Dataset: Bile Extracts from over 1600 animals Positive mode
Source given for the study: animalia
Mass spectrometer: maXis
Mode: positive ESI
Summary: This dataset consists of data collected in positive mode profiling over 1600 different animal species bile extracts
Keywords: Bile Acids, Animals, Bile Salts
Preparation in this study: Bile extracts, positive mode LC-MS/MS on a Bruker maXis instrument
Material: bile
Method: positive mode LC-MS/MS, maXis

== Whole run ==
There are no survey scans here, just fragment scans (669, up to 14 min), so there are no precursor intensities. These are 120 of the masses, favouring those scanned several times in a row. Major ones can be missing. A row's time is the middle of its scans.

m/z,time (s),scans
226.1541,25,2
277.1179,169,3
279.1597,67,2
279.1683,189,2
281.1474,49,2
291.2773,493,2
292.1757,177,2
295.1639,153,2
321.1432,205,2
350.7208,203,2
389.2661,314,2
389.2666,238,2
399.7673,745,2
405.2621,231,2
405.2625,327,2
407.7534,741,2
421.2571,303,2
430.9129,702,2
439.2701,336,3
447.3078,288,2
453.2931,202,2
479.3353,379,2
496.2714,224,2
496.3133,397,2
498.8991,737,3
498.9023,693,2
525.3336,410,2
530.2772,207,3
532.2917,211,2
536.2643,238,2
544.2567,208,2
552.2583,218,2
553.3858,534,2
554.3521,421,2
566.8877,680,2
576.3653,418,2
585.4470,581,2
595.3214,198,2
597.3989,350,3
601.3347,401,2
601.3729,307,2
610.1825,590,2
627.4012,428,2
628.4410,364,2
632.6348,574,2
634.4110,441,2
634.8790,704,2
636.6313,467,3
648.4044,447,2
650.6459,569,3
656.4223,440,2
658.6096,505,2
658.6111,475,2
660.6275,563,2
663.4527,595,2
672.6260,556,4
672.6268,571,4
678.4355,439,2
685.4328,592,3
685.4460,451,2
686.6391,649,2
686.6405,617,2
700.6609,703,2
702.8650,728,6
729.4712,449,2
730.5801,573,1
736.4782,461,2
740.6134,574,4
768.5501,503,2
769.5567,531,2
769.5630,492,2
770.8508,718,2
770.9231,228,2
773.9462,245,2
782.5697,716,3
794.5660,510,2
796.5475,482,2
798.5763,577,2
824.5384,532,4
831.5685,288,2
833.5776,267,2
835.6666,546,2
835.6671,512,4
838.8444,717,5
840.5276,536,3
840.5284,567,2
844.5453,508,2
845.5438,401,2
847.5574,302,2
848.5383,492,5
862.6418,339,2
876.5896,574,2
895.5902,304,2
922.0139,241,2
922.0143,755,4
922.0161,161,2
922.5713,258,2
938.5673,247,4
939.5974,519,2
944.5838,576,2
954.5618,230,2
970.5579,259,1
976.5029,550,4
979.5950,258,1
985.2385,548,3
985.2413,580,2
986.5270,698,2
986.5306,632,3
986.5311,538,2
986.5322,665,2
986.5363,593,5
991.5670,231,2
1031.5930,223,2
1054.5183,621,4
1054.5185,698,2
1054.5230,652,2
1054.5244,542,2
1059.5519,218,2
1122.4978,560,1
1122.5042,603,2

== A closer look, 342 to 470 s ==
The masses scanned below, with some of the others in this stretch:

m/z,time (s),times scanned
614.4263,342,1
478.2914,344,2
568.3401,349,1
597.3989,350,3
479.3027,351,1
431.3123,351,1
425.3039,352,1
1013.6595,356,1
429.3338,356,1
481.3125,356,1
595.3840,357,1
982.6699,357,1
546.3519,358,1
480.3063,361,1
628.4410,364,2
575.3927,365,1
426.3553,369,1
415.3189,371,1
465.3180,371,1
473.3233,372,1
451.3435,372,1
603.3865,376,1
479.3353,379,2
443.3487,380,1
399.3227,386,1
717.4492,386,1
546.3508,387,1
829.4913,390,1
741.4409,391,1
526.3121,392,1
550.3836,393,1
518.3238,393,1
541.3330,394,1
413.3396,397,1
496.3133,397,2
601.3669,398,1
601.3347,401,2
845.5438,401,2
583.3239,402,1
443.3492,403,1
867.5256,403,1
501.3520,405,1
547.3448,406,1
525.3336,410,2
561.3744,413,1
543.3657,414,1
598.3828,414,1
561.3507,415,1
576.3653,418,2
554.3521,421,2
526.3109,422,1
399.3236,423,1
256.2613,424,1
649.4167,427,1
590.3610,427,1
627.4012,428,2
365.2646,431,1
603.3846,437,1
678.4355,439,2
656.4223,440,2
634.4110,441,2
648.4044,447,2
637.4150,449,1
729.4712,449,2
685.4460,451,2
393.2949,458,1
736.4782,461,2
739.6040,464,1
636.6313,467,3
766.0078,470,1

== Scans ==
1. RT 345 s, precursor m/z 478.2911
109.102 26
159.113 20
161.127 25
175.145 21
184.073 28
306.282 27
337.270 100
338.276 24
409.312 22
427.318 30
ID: Tentative composition C23H45NO7P+.
Annotated peaks: 109.102 C8H13+ | 184.073 C5H15NO4P+ | 306.282 C20H36NO+ | 337.270 C21H37O3+

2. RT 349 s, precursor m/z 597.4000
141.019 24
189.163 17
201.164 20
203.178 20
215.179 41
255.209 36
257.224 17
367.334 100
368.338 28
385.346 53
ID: C33H57O9+; most likely C33H56O9 as [M+H]+. No structure assigned.
Annotated peaks: 141.019 C6H5O4+ | 189.163 C14H21+ | 201.164 C15H21+ | 203.178 C15H23+ | 215.179 C16H23+ | 255.209 C19H27+ | 257.224 C19H29+ | 367.334 C27H43+ | 385.346 C27H45O+

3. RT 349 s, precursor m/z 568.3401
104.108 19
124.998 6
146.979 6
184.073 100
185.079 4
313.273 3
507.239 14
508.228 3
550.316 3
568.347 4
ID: Probably LPC 22:6, C30H50NO7P, as [M+H]+.
Annotated peaks: 104.108 C5H14NO+ | 124.998 C2H6O4P+

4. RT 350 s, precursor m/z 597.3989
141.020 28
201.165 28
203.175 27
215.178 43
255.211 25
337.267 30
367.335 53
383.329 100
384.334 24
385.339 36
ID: Tentative composition C33H57O9+. This scan alone may not settle the call.
Annotated peaks: 201.165 C15H21+ | 215.178 C16H23+ | 255.211 C19H27+ | 367.335 C27H43+ | 383.329 C27H43O+

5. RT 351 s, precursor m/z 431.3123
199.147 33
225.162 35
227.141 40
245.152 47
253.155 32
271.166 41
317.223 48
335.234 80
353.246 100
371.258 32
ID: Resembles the [M+H-2H2O]+ spectrum of 1beta-Hydroxycholic acid (CC(CCC(=O)O)C1CCC2C3C(O)CC4CC(O)CC(O)C4(C)C3CC(O)C12C, m/z 389.2686); the precursor differs by +C3H6. That gives C27H43O4+. The formula is firmer than the structure.
Annotated peaks: 199.147 C15H19+ | 225.162 C17H21+ | 227.141 C16H19O+ | 245.152 C16H21O2+ | 317.223 C24H29+ | 335.234 C24H31O+ | 353.246 C24H33O2+ | 371.258 C24H35O3+ (C3H8O lost)

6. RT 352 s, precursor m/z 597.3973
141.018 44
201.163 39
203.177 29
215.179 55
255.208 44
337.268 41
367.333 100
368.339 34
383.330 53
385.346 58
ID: Tentative composition C33H57O9+. This scan alone may not settle the call.
Annotated peaks: 141.018 C6H5O4+ | 201.163 C15H21+ | 203.177 C15H23+ | 215.179 C16H23+ | 255.208 C19H27+ | 367.333 C27H43+ | 383.330 C27H43O+ | 385.346 C27H45O+

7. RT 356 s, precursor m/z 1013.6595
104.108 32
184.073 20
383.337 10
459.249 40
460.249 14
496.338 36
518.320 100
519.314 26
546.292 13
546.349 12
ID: Tentative composition C48H100N2NaO14P2+. This ion alone may not settle the call.
Annotated peaks: 104.108 C5H14NO+

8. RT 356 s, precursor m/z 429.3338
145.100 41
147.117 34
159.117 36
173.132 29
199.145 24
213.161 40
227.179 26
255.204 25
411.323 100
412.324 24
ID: Ion formula C28H45O3+; adduct and structure open. Class: Steroids and steroid derivatives.
Annotated peaks: 145.100 C11H13+ | 147.117 C11H15+ | 159.117 C12H15+ | 173.132 C13H17+ | 227.179 C17H23+ | 411.323 C28H43O2+ (H2O lost)

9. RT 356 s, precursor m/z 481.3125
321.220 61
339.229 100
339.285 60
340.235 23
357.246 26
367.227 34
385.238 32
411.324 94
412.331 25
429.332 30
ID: Unassigned.

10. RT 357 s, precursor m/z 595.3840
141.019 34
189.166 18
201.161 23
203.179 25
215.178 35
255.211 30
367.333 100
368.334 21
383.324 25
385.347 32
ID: Tentative composition C33H55O9+. This scan alone may not settle the call.
Annotated peaks: 141.019 C6H5O4+ | 189.166 C14H21+ | 203.179 C15H23+ | 215.178 C16H23+ | 255.211 C19H27+ | 367.333 C27H43+ | 385.347 C27H45O+

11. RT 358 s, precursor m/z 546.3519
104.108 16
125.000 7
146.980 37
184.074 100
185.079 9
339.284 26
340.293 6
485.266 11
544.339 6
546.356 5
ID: Tentatively the lipid LPC 20:3 (C28H52NO7P, [M+H]+).
Annotated peaks: 104.108 C5H14NO+ | 125.000 C2H6O4P+ | 546.356 C28H53NO7P+ (precursor)

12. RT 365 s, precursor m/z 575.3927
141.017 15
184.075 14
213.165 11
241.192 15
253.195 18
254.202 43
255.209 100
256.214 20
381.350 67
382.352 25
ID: C34H55O7+; most likely C34H54O7 as [M+H]+. No structure assigned.
Annotated peaks: 141.017 C6H5O4+ | 213.165 C16H21+ | 241.192 C18H25+ | 253.195 C19H25+ | 255.209 C19H27+ | 381.350 C28H45+

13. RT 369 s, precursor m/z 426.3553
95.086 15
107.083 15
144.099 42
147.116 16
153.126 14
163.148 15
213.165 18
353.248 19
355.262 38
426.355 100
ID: Ion formula C25H48NO4+; adduct and structure open. This scan alone may not settle the call.

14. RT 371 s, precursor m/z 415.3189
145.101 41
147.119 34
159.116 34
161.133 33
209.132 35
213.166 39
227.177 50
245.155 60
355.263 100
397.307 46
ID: [M+H-2H2O]+ of C27H46O5; a weak lead is CC(C)OC(=O)CCC(C)C1CCC2C3C(O)CC4CC(O)CCC4(C)C3CC(O)C12C or something close to it. Class: Steroids and steroid derivatives.
Annotated peaks: 145.101 C11H13+ | 159.116 C12H15+ | 161.133 C12H17+ | 209.132 C16H17+ | 213.166 C16H21+ | 227.177 C17H23+ | 245.155 C16H21O2+ | 355.263 C24H35O2+ (C3H8O lost) | 397.307 C27H41O2+ (H2O lost)
Ranked candidates for C27H46O5 [M+H-2H2O]+: CC(C)OC(=O)CCC(C)C1CCC2C3C(O)CC4CC(O)CCC4(C)C3CC(O)C12C, p=39% | CCCOC(=O)CCC(C)C1CCC2C3C(O)CC4CC(O)CCC4(C)C3CC(O)C12C, p=12% | CC(C)OC1CCC2(C)C(C1)CC(O)C1C2CC(O)C2(C)C(C(C)CCC(=O)O)CCC12, p=6% | other, p=43%

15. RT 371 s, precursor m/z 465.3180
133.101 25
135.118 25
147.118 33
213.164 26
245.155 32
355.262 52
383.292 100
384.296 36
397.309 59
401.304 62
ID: Precursor loses CH2O2 + H2O to 401.304. By mass alone: 135.118 C10H15+.

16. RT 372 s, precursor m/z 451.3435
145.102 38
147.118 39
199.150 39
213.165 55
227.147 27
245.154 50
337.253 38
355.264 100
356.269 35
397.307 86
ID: [M+H]+ of C27H46O5; a weak lead is CC(C)OC(=O)CCC(C)C1CCC2C3C(O)CC4CC(O)CCC4(C)C3CC(O)C12C or something close to it. Class: Steroids and steroid derivatives. This scan alone may not settle the call.
Annotated peaks: 145.102 C11H13+ | 147.118 C11H15+ | 199.150 C15H19+ | 213.165 C16H21+ | 245.154 C16H21O2+ | 337.253 C24H33O+ | 355.264 C24H35O2+ | 397.307 C27H41O2+ (3 H2O lost)
Ranked candidates for C27H46O5 [M+H]+: CC(C)OC(=O)CCC(C)C1CCC2C3C(O)CC4CC(O)CCC4(C)C3CC(O)C12C, p=32% | CCCC1C(O)C2C(CC(O)C3(C)C(C(C)CCC(=O)O)CCC23)C2(C)CCC(O)CC12, p=4% | CCCOC(=O)CCC(C)C1CCC2C3C(O)CC4CC(O)CCC4(C)C3CC(O)C12C, p=3% | other, p=61%

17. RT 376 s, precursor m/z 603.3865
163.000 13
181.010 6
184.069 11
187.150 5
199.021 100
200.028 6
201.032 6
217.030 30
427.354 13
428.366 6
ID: C33H56NaO8+; most likely C33H56O8 as [M+Na]+. No structure assigned. Class: Steroids and steroid derivatives.
Annotated peaks: 181.010 C6H6NaO5+ | 187.150 C14H19+ | 199.021 C6H8NaO6+ | 427.354 C27H48NaO2+

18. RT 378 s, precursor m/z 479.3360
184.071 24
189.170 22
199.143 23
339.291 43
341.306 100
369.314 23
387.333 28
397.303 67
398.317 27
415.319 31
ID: Tentative composition C28H47O6+.
Annotated peaks: 339.291 C21H39O3+ | 341.306 C21H41O3+ | 369.314 C26H41O+ | 415.319 C27H43O3+ (CH2O2 + H2O lost)

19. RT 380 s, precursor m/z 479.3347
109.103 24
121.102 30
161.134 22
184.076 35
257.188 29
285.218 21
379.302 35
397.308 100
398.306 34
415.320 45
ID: Precursor loses CH2O2 + H2O to 415.320. By mass alone: 121.102 C9H13+.

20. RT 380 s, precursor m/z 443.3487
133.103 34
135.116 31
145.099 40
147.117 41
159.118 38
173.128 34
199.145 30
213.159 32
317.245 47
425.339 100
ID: Tentative composition C29H47O3+. Much of the strong signal is not assigned to this ion.

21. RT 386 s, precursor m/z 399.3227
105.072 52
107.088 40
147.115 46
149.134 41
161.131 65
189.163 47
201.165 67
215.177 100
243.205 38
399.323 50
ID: C27H43O2+; most likely C27H46O4 as [M+H-2H2O]+. No structure assigned.
Annotated peaks: 105.072 C8H9+ | 147.115 C11H15+ | 161.131 C12H17+ | 189.163 C14H21+ | 201.165 C15H21+ | 215.177 C16H23+ | 399.323 C27H43O2+ (precursor)
Ranked candidates for C27H46O4 [M+H-2H2O]+: 3beta,7beta-Dihydroxy-5beta-cholestan-26-oic acid, CC(CCCC(C)C1CCC2C3C(O)CC4CC(O)CCC4(C)C3CCC12C)C(=O)O, p=39% | 7beta-isopropylchenodeoxycholic acid, CC(CCC(=O)O)C1CCC2C3C(CCC12C)C1(C)CCC(O)CC1CC3(O)C(C)C, p=5% | 3beta,12alpha-Dihydroxy-5beta-cholestan-26-oic acid, CC(CCCC(C)C1CCC2C3CCC4CC(O)CCC4(C)C3CC(O)C12C)C(=O)O, p=3% | other, p=53%

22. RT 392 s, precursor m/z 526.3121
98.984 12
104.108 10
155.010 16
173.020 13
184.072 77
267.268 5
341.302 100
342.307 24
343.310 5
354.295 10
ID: Tentatively the lipid LPS 18:0 (C24H48NO9P, [M+H]+).
Annotated peaks: 98.984 H4O4P+ | 104.108 C5H14NO+ | 155.010 C3H8O5P+ | 173.020 C3H10O6P+ | 184.072 C5H15NO4P+ | 267.268 C18H35O+ | 341.302 C21H41O3+

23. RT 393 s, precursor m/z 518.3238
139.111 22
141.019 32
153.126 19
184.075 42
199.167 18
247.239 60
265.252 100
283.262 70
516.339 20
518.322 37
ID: Tentatively the lipid LPC 16:0 (C24H50NO7P, [M+Na]+). This scan alone may not settle the call.
Annotated peaks: 141.019 C6H5O4+ | 199.167 C12H23O2+ | 283.262 C18H35O2+ | 518.322 C24H50NNaO7P+ (precursor)

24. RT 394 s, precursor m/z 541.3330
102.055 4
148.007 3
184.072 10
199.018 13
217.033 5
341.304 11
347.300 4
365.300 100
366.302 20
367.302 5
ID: Tentative composition C27H50NaO9+.
Annotated peaks: 341.304 C21H41O3+ | 365.300 C21H42NaO3+

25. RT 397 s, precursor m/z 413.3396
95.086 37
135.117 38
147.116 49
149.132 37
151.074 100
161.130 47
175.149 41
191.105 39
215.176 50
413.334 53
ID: By mass alone: 135.117 C10H15+.

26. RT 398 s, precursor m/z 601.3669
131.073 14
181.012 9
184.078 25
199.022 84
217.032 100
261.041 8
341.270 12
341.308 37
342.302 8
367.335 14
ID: Tentative composition C33H54NaO8+. This scan alone may not settle the call.
Annotated peaks: 261.041 C13H9O6+ | 341.308 C21H41O3+

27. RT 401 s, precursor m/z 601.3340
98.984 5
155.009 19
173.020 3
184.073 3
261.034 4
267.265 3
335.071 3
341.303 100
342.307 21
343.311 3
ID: Probably LPI 18:0, C27H53O12P, as [M+H]+.
Annotated peaks: 98.984 H4O4P+ | 155.009 C3H8O5P+ | 341.303 C21H41O3+

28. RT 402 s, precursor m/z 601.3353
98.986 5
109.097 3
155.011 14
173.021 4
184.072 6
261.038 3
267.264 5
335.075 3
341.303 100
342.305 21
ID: Probably LPI 18:0, C27H53O12P, as [M+H]+.
Annotated peaks: 98.986 H4O4P+ | 341.303 C21H41O3+

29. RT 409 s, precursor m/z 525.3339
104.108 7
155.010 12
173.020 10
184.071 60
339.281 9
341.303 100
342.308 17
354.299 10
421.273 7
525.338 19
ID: Ranked ion formulas (unconfirmed): C28H49N2O5S+ 0.14. By mass alone: 104.108 C5H14NO+.

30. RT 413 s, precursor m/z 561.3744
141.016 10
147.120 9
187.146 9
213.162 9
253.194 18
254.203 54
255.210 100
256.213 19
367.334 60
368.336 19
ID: Tentative composition C33H53O7+.
Annotated peaks: 141.016 C6H5O4+ | 187.146 C14H19+ | 213.162 C16H21+ | 253.194 C19H25+ | 255.210 C19H27+ | 367.334 C27H43+
Ranked candidates for C33H52O7 [M+H]+: Vitamin D3 glucosiduronate, C=C1CCC(OC2OC(C(=O)O)C(O)C(O)C2O)CC1=CC=C1CCCC2(C)C1CCC2C(C)CCCC(C)C, p=18% | other, p=82%

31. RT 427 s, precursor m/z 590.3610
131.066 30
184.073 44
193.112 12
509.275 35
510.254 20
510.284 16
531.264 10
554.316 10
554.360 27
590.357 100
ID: Not annotated.

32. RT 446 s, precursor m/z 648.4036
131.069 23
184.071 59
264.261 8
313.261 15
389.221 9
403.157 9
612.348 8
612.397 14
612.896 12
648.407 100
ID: Lipid: PC O-28:8 (C36H58NO7P, [M+H]+).
Annotated peaks: 131.069 C6H11O3+ | 184.071 C5H15NO4P+ | 389.221 C23H34O3P+ | 648.407 C36H59NO7P+ (precursor)

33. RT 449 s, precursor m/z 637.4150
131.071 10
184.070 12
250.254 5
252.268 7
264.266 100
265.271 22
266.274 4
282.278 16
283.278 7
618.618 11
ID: Ranked ion formulas (unconfirmed): C33H57N4O8+ 0.09.

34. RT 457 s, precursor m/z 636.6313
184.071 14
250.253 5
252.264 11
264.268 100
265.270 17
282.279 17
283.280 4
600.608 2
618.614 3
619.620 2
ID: C41H82NO3+; most likely C41H81NO3 as [M+H]+. No structure assigned.
Annotated peaks: 250.253 C17H32N+ | 264.268 C18H34N+ | 282.279 C18H36NO+

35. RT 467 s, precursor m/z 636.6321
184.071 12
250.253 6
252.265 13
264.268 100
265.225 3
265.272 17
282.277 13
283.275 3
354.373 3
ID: C41H82NO3+; most likely C41H81NO3 as [M+H]+. No structure assigned. This scan alone may not settle the call.
Annotated peaks: 250.253 C17H32N+ | 252.265 C17H34N+ | 264.268 C18H34N+ | 282.277 C18H36NO+

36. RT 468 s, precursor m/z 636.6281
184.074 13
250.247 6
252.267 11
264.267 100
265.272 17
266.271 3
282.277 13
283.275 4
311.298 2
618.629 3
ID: ceramide; Cer 18:1;O2/23:0; C41H81NO3; [M+H]+.
Annotated peaks: 252.267 C17H34N+ | 264.267 C18H34N+ | 282.277 C18H36NO+

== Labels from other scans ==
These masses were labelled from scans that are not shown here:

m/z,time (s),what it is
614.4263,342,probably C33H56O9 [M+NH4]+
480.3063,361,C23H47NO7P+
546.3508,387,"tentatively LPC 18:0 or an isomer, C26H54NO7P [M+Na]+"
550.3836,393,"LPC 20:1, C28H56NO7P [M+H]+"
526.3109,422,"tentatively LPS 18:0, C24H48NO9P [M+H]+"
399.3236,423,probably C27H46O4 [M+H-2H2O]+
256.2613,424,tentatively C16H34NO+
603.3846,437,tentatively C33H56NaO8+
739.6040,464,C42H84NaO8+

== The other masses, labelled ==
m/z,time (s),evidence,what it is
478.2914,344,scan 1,tentatively C23H45NO7P+
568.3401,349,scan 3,"likely LPC 22:6, C30H50NO7P [M+H]+"
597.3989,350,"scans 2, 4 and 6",probably C33H56O9 [M+H]+
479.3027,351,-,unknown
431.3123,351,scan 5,C27H43O4+
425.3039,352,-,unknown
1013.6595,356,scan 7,tentatively C48H100N2NaO14P2+
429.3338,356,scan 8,C28H45O3+
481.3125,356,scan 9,unknown
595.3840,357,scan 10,tentatively C33H55O9+
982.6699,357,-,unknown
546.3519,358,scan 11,"tentatively LPC 20:3, C28H52NO7P [M+H]+"
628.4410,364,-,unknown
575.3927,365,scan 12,probably C34H54O7 [M+H]+
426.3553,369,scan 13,probably C25H48NO4+
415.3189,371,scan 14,"tentatively CC(C)OC(=O)CCC(C)C1CCC2C3C(O)CC4CC(O)CCC4(C)C3CC(O)C12C or an isomer, C27H46O5 [M+H-2H2O]+"
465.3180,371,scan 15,unknown
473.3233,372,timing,probably [M+Na]+ of the molecule that gives 451.3435 (C27H46O5)
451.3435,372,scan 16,"tentatively CC(C)OC(=O)CCC(C)C1CCC2C3C(O)CC4CC(O)CCC4(C)C3CC(O)C12C or an isomer, C27H46O5 [M+H]+"
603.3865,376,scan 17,probably C33H56O8 [M+Na]+
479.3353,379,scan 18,tentatively C28H47O6+
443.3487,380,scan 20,tentatively C29H47O3+ (the spectrum may be mixed)
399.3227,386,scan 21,probably C27H46O4 [M+H-2H2O]+
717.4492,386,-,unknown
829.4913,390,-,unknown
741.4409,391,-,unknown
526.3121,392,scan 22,"tentatively LPS 18:0, C24H48NO9P [M+H]+"
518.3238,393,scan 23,"tentatively LPC 16:0, C24H50NO7P [M+Na]+"
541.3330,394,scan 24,tentatively C27H50NaO9+
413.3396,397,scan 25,unknown
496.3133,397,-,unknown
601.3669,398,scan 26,tentatively C33H54NaO8+
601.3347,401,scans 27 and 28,"likely LPI 18:0, C27H53O12P [M+H]+"
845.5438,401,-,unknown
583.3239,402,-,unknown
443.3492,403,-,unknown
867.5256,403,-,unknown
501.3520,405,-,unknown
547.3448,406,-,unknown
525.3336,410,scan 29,unknown
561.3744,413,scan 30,tentatively C33H53O7+
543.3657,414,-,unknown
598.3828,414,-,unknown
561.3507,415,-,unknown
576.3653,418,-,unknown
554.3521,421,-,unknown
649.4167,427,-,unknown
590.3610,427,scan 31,unknown
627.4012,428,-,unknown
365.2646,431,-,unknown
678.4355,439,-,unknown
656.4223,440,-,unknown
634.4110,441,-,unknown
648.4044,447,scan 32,"PC O-28:8, C36H58NO7P [M+H]+"
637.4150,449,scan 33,unknown
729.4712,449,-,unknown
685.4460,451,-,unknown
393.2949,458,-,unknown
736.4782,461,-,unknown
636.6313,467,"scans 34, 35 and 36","Cer 18:1;O2/23:0, C41H81NO3 [M+H]+"
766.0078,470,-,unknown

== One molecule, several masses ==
- At 372 s, 2 masses probably come from one molecule, tentatively CC(C)OC(=O)CCC(C)C1CCC2C3C(O)CC4CC(O)CCC4(C)C3CC(O)C12C or an isomer (C27H46O5): 451.3435 [M+H]+ and 473.3233 [M+Na]+.